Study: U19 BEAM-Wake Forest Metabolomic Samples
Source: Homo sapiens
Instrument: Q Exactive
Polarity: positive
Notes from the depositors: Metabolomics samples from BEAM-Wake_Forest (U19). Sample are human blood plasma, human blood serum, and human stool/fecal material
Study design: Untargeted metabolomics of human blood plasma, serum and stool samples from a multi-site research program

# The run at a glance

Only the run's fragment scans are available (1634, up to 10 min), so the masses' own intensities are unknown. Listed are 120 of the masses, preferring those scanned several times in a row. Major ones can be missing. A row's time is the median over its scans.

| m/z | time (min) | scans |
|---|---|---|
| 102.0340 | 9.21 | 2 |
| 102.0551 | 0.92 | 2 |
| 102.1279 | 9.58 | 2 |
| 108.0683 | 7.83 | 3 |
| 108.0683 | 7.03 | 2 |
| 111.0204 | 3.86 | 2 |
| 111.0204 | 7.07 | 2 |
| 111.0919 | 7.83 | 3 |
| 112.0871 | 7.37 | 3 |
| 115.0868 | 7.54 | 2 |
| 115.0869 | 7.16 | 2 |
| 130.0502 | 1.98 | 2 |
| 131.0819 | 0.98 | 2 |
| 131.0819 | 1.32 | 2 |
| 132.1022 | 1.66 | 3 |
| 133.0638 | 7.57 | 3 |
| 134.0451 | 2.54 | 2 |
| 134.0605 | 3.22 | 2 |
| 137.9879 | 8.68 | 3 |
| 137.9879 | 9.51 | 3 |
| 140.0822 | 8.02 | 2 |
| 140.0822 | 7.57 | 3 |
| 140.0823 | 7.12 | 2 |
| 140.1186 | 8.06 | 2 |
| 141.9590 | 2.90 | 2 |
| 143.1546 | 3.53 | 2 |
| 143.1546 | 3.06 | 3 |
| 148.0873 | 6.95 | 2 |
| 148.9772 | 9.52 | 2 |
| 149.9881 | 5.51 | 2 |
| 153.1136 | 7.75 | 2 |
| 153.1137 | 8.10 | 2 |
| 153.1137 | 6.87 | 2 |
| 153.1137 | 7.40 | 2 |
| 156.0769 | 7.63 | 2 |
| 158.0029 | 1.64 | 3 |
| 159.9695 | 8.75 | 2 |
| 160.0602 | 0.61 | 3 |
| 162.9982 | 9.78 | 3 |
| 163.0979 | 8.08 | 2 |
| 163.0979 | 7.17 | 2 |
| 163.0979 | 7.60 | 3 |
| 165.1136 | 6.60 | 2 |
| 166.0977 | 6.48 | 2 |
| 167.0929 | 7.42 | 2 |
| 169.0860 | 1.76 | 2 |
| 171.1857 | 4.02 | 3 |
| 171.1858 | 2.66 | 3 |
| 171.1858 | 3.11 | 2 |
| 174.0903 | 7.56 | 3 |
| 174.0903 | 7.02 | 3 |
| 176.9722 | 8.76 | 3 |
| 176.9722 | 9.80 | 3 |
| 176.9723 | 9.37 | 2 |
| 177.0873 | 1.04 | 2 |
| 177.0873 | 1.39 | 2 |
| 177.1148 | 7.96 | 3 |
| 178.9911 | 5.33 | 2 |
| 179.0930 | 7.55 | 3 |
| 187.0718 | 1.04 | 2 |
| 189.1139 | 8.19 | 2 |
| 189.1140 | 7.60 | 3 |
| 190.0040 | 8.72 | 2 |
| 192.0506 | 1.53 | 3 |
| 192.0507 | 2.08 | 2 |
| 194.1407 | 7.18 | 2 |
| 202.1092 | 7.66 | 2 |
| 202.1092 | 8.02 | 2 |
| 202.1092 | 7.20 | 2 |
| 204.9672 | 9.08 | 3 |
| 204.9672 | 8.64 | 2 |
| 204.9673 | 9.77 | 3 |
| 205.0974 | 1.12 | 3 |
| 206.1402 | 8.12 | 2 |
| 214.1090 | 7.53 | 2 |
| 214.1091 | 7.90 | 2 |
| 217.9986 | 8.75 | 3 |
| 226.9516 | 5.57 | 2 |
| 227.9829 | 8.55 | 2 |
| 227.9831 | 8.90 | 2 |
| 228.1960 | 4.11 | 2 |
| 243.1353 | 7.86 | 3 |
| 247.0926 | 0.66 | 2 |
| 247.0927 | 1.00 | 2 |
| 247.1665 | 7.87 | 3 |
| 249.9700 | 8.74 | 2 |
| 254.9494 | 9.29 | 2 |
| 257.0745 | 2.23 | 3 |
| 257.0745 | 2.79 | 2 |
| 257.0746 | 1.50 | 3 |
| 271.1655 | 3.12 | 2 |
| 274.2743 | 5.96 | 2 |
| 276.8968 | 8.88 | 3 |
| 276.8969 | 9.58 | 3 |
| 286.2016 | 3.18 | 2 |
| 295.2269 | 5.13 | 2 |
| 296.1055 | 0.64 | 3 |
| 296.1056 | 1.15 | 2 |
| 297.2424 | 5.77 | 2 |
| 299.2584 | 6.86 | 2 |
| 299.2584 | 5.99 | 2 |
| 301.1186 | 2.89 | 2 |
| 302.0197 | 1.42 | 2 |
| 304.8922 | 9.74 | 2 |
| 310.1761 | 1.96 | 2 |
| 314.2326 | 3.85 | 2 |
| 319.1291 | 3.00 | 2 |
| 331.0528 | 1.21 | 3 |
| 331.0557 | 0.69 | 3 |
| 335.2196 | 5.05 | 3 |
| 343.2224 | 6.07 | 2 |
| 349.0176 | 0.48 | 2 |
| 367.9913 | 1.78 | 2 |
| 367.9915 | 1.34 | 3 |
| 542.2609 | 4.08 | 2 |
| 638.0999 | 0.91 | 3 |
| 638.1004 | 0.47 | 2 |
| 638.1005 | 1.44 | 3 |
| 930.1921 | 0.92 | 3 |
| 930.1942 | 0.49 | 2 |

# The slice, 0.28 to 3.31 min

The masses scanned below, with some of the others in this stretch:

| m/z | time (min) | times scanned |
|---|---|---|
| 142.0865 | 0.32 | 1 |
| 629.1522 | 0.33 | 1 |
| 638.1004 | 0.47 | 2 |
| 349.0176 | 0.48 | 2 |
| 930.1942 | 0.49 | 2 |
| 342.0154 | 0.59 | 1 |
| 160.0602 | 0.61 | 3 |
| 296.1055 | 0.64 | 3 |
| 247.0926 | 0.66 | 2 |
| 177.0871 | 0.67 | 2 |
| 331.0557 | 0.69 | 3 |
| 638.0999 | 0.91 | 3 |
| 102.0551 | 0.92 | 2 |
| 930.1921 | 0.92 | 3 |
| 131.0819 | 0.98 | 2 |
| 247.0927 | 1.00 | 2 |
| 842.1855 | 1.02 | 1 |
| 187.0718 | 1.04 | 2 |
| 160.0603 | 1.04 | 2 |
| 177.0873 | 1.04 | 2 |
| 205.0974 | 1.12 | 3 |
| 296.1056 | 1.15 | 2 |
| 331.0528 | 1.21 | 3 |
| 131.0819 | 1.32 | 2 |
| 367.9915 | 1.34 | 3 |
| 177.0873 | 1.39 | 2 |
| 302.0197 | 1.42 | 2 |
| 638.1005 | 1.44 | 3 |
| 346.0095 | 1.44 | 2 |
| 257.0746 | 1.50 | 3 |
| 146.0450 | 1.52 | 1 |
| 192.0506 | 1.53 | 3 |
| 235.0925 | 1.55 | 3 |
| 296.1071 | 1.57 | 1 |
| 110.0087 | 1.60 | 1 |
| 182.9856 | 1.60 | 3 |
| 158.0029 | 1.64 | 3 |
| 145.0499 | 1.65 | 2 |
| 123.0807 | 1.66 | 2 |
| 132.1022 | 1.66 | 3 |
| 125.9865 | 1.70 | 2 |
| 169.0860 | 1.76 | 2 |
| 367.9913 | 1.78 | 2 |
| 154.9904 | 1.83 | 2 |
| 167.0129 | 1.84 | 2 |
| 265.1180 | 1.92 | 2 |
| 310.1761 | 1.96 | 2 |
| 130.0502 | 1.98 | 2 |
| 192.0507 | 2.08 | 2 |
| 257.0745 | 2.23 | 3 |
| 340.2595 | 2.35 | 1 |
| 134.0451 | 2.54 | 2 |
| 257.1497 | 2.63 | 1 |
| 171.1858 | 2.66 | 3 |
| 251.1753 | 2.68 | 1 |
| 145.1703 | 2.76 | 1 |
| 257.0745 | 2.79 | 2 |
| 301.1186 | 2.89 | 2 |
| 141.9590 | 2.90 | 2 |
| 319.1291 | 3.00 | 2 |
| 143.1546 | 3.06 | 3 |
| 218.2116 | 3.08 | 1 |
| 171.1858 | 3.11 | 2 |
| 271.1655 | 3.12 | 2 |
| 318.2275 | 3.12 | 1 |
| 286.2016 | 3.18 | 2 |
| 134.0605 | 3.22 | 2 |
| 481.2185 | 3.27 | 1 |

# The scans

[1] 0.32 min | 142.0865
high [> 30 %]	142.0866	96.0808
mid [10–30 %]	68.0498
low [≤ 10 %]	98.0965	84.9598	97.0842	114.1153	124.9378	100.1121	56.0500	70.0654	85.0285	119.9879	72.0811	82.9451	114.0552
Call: Tentative composition C7H12NO2+. May be an in-source fragment.
Annotated peaks: 68.0498: C4H6N+ (loss of C3H6O2) | 96.0808: C6H10N+ (loss of CH2O2) | 98.0965: C6H12N+ (loss of CO2) | 142.0866: C7H12NO2+ (precursor)

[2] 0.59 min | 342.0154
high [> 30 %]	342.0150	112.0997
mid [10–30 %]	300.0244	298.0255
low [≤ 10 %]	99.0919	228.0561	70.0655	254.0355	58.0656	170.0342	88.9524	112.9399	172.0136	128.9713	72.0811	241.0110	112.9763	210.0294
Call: Precursor loses CO2 to 298.0255. Fragments with one fitting formula: 99.0919 C5H11N2+, 72.0811 C4H10N+, 70.0655 C4H8N+, 58.0656 C3H8N+. Possible markers: 70.0655 (proline immonium).

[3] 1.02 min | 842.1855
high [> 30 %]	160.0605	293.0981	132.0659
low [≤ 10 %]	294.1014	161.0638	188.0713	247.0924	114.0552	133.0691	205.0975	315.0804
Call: Fragments with one fitting formula: 160.0605 C6H10NO4+, 132.0659 C5H10NO3+.

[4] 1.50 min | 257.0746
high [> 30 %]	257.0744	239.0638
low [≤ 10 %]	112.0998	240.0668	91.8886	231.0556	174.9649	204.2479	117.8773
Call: Likely formula C14H12N2OS ([M+H]+, ion C14H13N2OS+). A better scan would help confirm this.
Annotated peaks: 239.0638: C14H11N2S+ (loss of H2O) | 257.0744: C14H13N2OS+ (precursor)

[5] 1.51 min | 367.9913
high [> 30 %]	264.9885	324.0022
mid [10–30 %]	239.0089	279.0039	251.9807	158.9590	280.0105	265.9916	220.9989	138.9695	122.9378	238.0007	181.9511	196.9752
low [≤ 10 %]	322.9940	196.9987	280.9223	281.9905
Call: Reads as metal adduct ion. A better scan would help confirm this.

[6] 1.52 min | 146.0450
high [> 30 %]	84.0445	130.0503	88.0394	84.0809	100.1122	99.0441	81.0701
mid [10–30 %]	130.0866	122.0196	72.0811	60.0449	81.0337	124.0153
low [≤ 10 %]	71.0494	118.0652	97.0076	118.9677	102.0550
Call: The ion is C5H8NO4+. May be an in-source fragment.

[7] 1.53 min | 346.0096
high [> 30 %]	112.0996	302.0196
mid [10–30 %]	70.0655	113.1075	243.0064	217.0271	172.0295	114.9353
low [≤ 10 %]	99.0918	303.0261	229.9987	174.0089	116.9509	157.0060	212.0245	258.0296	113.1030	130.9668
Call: Precursor loses CO2 to 302.0196. Fragments with one fitting formula: 113.1075 C6H13N2+, 99.0918 C5H11N2+, 70.0655 C4H8N+. Possible markers: 70.0655 (proline immonium).

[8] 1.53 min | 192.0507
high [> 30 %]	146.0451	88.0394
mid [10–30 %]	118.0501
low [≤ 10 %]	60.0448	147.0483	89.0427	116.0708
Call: Likely Nitrilotriacetic acid, O=C(O)CN(CC(=O)O)CC(=O)O (C6H9NO6, [M+H]+).
Structure candidates for C6H9NO6 [M+H]+, most likely first: Nitrilotriacetic acid, O=C(O)CN(CC(=O)O)CC(=O)O 0.88 | something else 0.12
Annotated peaks: 60.0448: C2H6NO+ (loss of C4H4O5) | 88.0394: C3H6NO2+ (loss of C3H4O4) | 118.0501: C4H8NO3+ (loss of C2H2O3) | 146.0451: C5H8NO4+ (loss of CH2O2)

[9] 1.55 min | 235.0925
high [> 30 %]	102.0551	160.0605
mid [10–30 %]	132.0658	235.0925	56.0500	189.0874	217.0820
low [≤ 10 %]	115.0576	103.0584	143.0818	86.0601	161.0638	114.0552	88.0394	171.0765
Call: Likely Ethylenediaminetriacetic acid, O=C(O)CNCCN(CC(=O)O)CC(=O)O (C8H14N2O6, [M+H]+). Class: Carboxylic acids and derivatives.
Structure candidates for C8H14N2O6 [M+H]+, most likely first: Ethylenediaminetriacetic acid, O=C(O)CNCCN(CC(=O)O)CC(=O)O 0.71 | something else 0.29
Annotated peaks: 56.0500: C3H6N+ (loss of C5H9NO6) | 102.0551: C4H8NO2+ from *CCNCC(=O)O | 132.0658: C5H10NO3+ (loss of C3H5NO3) | 160.0605: C6H10NO4+ from *CCN(CC(=O)O)CC(=O)O | 189.0874: C7H13N2O4+ (loss of CH2O2) | 217.0820: C8H13N2O5+ (loss of H2O) | 235.0925: C8H15N2O6+ (precursor)

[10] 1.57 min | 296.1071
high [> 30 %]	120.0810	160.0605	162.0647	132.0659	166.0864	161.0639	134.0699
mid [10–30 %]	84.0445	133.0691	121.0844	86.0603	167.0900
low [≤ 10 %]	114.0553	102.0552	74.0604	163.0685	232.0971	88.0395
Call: Fragments with one fitting formula: 160.0605 C6H10NO4+, 132.0659 C5H10NO3+, 120.0810 C8H10N+, 114.0553 C5H8NO2+, 102.0552 C4H8NO2+, 88.0395 C3H6NO2+, 86.0603 C4H8NO+, 84.0445 C4H6NO+, 74.0604 C3H8NO+. Possible markers: 120.0810 (phenylalanine immonium), 84.0445 (glutamate or glutamine fragment).

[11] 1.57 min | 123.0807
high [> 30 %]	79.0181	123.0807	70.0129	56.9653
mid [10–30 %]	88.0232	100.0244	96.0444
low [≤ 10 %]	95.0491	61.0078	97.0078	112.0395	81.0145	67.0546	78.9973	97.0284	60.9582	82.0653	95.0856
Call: Likely formula C8H10O ([M+H]+, ion C8H11O+).

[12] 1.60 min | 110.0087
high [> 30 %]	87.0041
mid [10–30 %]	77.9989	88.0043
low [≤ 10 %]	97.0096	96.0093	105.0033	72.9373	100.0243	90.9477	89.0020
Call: Likely magnesium adduct ion: MgC3H4NO2+.

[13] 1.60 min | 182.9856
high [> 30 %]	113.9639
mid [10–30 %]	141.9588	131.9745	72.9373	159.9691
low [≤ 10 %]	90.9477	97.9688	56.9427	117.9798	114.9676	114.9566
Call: Reads as inorganic or metal-containing ion.

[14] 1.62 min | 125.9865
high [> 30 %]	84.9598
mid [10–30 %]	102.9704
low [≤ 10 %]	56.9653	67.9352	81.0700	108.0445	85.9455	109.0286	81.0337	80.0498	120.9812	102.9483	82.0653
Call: Likely calcium adduct ion: CaC3H4NO2+.

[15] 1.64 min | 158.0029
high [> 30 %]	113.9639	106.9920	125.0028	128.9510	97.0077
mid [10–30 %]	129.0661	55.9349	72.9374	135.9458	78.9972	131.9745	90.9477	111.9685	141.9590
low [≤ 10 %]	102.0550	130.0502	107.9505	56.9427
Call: Likely iron adduct ion: FeC5H10O2+. A better scan would help confirm this.

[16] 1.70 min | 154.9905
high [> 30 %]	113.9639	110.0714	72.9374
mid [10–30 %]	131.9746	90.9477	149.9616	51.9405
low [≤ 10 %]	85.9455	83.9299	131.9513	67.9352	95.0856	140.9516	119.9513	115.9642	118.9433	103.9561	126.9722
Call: Reads as inorganic or metal-containing ion.

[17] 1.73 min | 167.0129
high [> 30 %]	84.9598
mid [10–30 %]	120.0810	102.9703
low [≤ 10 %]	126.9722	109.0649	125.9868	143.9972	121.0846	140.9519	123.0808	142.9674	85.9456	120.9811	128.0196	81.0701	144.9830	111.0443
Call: Likely calcium adduct ion: CaC5H7N2O2+.

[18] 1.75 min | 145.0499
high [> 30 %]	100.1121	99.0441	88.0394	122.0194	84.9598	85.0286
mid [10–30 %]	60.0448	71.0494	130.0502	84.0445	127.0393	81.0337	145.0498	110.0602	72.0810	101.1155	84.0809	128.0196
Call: Precursor loses H2O to 127.0393, CH2O2 to 99.0441, C2H4O2 to 85.0286, C2H2O3 to 71.0494. Fragments with one fitting formula: 127.0393 C6H7O3+, 110.0602 C6H8NO+, 99.0441 C5H7O2+, 88.0394 C3H6NO2+, 85.0286 C4H5O2+, 84.0445 C4H6NO+, 81.0337 C5H5O+, 71.0494 C4H7O+. Possible markers: 84.0445 (glutamate or glutamine fragment).

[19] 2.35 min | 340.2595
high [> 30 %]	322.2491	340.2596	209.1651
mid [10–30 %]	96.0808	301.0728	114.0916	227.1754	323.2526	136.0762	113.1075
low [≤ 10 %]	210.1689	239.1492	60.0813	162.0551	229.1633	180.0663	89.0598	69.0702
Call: Likely O=C1CCCCCNC(=O)CCCCCNC(=O)CCCCCN1 (C18H33N3O3, [M+H]+). Class: Lactams.
Structure candidates for C18H33N3O3 [M+H]+, most likely first: O=C1CCCCCNC(=O)CCCCCNC(=O)CCCCCN1 0.71 | something else 0.29
Annotated peaks: 60.0813: C3H10N+ | 69.0702: C5H9+ | 96.0808: C6H10N+ | 113.1075: C6H13N2+ | 114.0916: C6H12NO+ | 136.0762: C8H10NO+ | 162.0551: C9H8NO2+ | 180.0663: C9H10NO3+ | 209.1651: C12H21N2O+ (loss of C6H13NO2) | 227.1754: C12H23N2O2+ (loss of C6H11NO) | 322.2491: C18H32N3O2+ (loss of H2O) | 340.2596: C18H34N3O3+ (precursor)

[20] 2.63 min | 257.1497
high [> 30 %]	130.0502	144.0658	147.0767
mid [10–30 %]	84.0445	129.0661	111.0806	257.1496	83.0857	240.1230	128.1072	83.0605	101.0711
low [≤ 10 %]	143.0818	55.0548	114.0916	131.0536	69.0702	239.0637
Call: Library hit: C(CC(N)=O)C(NC(=O)C=CCCCC)C(=O)O; C12H20N2O4; [M+H]+.
Annotated peaks: 55.0548: C4H7+ | 69.0702: C5H9+ (loss of C7H12N2O4) | 83.0605: C4H7N2+ (loss of C8H14O4) | 83.0857: C6H11+ from *C=CCCCC | 84.0445: C4H6NO+ (loss of C8H15NO3) | 101.0711: C4H9N2O+ (loss of C8H12O3) | 111.0806: C7H11O+ from *C(=O)C=CCCCC | 128.1072: C7H14NO+ from *NC(=O)C=CCCCC | 129.0661: C5H9N2O2+ (loss of C7H12O2) | 130.0502: C5H8NO3+ from *C(CCC(N)=O)C(=O)O | 147.0767: C5H11N2O3+ from *NC(CCC(N)=O)C(=O)O | 240.1230: C12H18NO4+ (loss of NH3) | 257.1496: C12H21N2O4+ (precursor)

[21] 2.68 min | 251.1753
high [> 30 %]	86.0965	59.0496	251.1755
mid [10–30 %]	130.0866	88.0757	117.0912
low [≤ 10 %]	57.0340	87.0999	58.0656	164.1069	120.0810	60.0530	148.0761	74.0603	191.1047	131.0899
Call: The ion is C14H23N2O2+.
Structure candidates for C14H22N2O2 [M+H]+, most likely first: Lidocaine-N-Oxide, CC[N+]([O-])(CC)CC(=O)Nc1c(C)cccc1C 0.12 | something else 0.88
Annotated peaks: 57.0340: C3H5O+ (loss of C11H18N2O) | 58.0656: C3H8N+ (loss of C11H15NO2) | 59.0496: C3H7O+ (loss of C11H16N2O) | 86.0965: C5H12N+ (loss of C9H11NO2) | 88.0757: C4H10NO+ (loss of C10H13NO) | 117.0912: C6H13O2+ (loss of C8H10N2) | 130.0866: C6H12NO2+ (loss of C8H11N) | 164.1069: C10H14NO+ (loss of C4H9NO) | 251.1755: C14H23N2O2+ (precursor)

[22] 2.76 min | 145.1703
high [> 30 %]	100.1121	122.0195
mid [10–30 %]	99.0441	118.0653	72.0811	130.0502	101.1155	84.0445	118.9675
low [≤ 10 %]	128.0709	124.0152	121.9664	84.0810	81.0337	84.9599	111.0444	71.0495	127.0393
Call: Likely formula C8H20N2 ([M+H]+, ion C8H21N2+). Much of the strong signal is not assigned to this ion.

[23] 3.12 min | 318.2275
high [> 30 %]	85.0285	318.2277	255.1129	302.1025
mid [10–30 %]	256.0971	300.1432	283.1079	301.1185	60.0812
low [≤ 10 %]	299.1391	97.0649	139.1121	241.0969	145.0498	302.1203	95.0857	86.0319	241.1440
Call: [M+H]+ of CAR 9:0;O, C16H31NO5 (rule-based lipid annotation).
Annotated peaks: 60.0812: C3H10N+ | 85.0285: C4H5O2+ | 95.0857: C7H11+ | 97.0649: C6H9O+ | 139.1121: C9H15O+ (loss of C7H17NO4) | 145.0498: C6H9O4+ (loss of C10H23NO) | 241.1440: C13H21O4+ | 318.2277: C16H32NO5+ (precursor)

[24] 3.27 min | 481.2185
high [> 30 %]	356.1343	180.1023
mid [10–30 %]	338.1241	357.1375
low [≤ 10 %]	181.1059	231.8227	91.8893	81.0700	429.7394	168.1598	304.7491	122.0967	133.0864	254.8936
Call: Fragments with one fitting formula: 81.0700 C6H9+. Ranked ion formulas (unconfirmed): C23H33N2O9+ 0.35.

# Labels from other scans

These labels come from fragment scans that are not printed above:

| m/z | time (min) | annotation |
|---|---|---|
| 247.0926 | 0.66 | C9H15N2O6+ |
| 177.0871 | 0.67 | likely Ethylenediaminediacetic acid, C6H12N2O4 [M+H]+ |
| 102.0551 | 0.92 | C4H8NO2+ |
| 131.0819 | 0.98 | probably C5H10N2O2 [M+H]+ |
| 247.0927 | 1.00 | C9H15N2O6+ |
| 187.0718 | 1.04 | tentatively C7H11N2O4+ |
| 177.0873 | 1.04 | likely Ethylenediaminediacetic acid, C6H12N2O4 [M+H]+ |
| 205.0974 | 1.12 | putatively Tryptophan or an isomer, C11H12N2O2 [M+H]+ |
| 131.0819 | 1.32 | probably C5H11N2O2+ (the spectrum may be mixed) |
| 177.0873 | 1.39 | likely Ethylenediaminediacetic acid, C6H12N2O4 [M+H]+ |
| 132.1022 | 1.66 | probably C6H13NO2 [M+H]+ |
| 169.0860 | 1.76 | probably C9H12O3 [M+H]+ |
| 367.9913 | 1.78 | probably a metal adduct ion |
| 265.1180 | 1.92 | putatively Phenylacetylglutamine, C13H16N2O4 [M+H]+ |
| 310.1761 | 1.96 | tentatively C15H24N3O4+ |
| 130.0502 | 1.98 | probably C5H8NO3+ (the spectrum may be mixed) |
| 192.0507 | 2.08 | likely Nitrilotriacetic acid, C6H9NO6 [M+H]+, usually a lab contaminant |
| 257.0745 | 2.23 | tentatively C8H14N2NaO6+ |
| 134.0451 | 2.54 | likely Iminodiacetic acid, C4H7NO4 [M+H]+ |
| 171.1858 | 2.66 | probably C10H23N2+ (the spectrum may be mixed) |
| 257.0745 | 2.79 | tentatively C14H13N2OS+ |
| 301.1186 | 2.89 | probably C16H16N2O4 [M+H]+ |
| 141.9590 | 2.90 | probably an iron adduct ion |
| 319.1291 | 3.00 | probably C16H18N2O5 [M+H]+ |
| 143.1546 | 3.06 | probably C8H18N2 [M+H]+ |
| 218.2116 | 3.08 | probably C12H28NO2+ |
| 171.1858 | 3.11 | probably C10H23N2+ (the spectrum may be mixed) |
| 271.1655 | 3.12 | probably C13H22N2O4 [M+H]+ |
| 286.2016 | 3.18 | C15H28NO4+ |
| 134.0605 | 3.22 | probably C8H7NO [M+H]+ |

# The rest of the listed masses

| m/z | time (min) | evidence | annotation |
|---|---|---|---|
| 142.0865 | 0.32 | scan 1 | tentatively C7H12NO2+ |
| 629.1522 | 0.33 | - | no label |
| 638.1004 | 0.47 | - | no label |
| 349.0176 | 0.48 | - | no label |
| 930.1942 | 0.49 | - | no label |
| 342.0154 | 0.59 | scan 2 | no label |
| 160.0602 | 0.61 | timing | probably [M+H-NH3]+ of the molecule that gives 177.0871 (likely Ethylenediaminediacetic acid) |
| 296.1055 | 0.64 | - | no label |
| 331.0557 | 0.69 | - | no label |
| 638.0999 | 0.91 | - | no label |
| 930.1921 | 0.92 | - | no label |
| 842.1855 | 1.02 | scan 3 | no label |
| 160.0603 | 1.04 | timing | probably [M+H-NH3]+ of the molecule that gives 177.0873 (likely Ethylenediaminediacetic acid) |
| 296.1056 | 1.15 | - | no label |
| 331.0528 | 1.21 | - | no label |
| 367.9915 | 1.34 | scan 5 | probably a metal adduct ion |
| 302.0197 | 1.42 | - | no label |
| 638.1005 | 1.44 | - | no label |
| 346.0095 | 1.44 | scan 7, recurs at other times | no label (perhaps background, or a peak's tail) |
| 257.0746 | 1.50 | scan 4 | probably C14H12N2OS [M+H]+ |
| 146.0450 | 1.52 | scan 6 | probably C5H8NO4+ |
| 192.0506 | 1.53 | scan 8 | likely Nitrilotriacetic acid, C6H9NO6 [M+H]+, usually a lab contaminant |
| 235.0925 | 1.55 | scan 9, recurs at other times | likely Ethylenediaminetriacetic acid, C8H14N2O6 [M+H]+ (perhaps background, or a peak's tail) |
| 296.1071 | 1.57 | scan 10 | no label |
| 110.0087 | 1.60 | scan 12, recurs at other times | probably a magnesium adduct ion (perhaps background, or a peak's tail) |
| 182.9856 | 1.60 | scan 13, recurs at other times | probably an inorganic or metal-containing ion (perhaps background, or a peak's tail) |
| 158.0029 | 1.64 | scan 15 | probably an iron adduct ion |
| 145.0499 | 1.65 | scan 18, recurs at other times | no label (perhaps background, or a peak's tail) |
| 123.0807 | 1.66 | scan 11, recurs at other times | probably C8H10O [M+H]+ (perhaps background, or a peak's tail) |
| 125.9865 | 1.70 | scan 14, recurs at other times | probably a calcium adduct ion (perhaps background, or a peak's tail) |
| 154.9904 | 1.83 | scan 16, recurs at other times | probably an inorganic or metal-containing ion (perhaps background, or a peak's tail) |
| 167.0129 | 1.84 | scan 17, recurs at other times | probably a calcium adduct ion (perhaps background, or a peak's tail) |
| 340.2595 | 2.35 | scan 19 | likely O=C1CCCCCNC(=O)CCCCCNC(=O)CCCCCN1, C18H33N3O3 [M+H]+, usually a lab contaminant |
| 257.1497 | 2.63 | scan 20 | putatively CCCCC=CC(=O)NC(CCC(N)=O)C(=O)O, C12H20N2O4 [M+H]+ |
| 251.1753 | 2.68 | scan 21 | C14H23N2O2+ |
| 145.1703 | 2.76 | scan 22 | probably C8H20N2 [M+H]+ (the spectrum may be mixed) |
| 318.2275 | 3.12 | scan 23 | CAR 9:0;O, C16H31NO5 [M+H]+ |
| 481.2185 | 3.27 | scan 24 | no label |

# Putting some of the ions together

- At 0.67 min, 2 masses probably come from one molecule, likely Ethylenediaminediacetic acid (C6H12N2O4): 177.0871 [M+H]+ and 160.0602 [M+H-NH3]+.
- At 1.04 min, 2 masses probably come from one molecule, likely Ethylenediaminediacetic acid (C6H12N2O4): 177.0873 [M+H]+ and 160.0603 [M+H-NH3]+.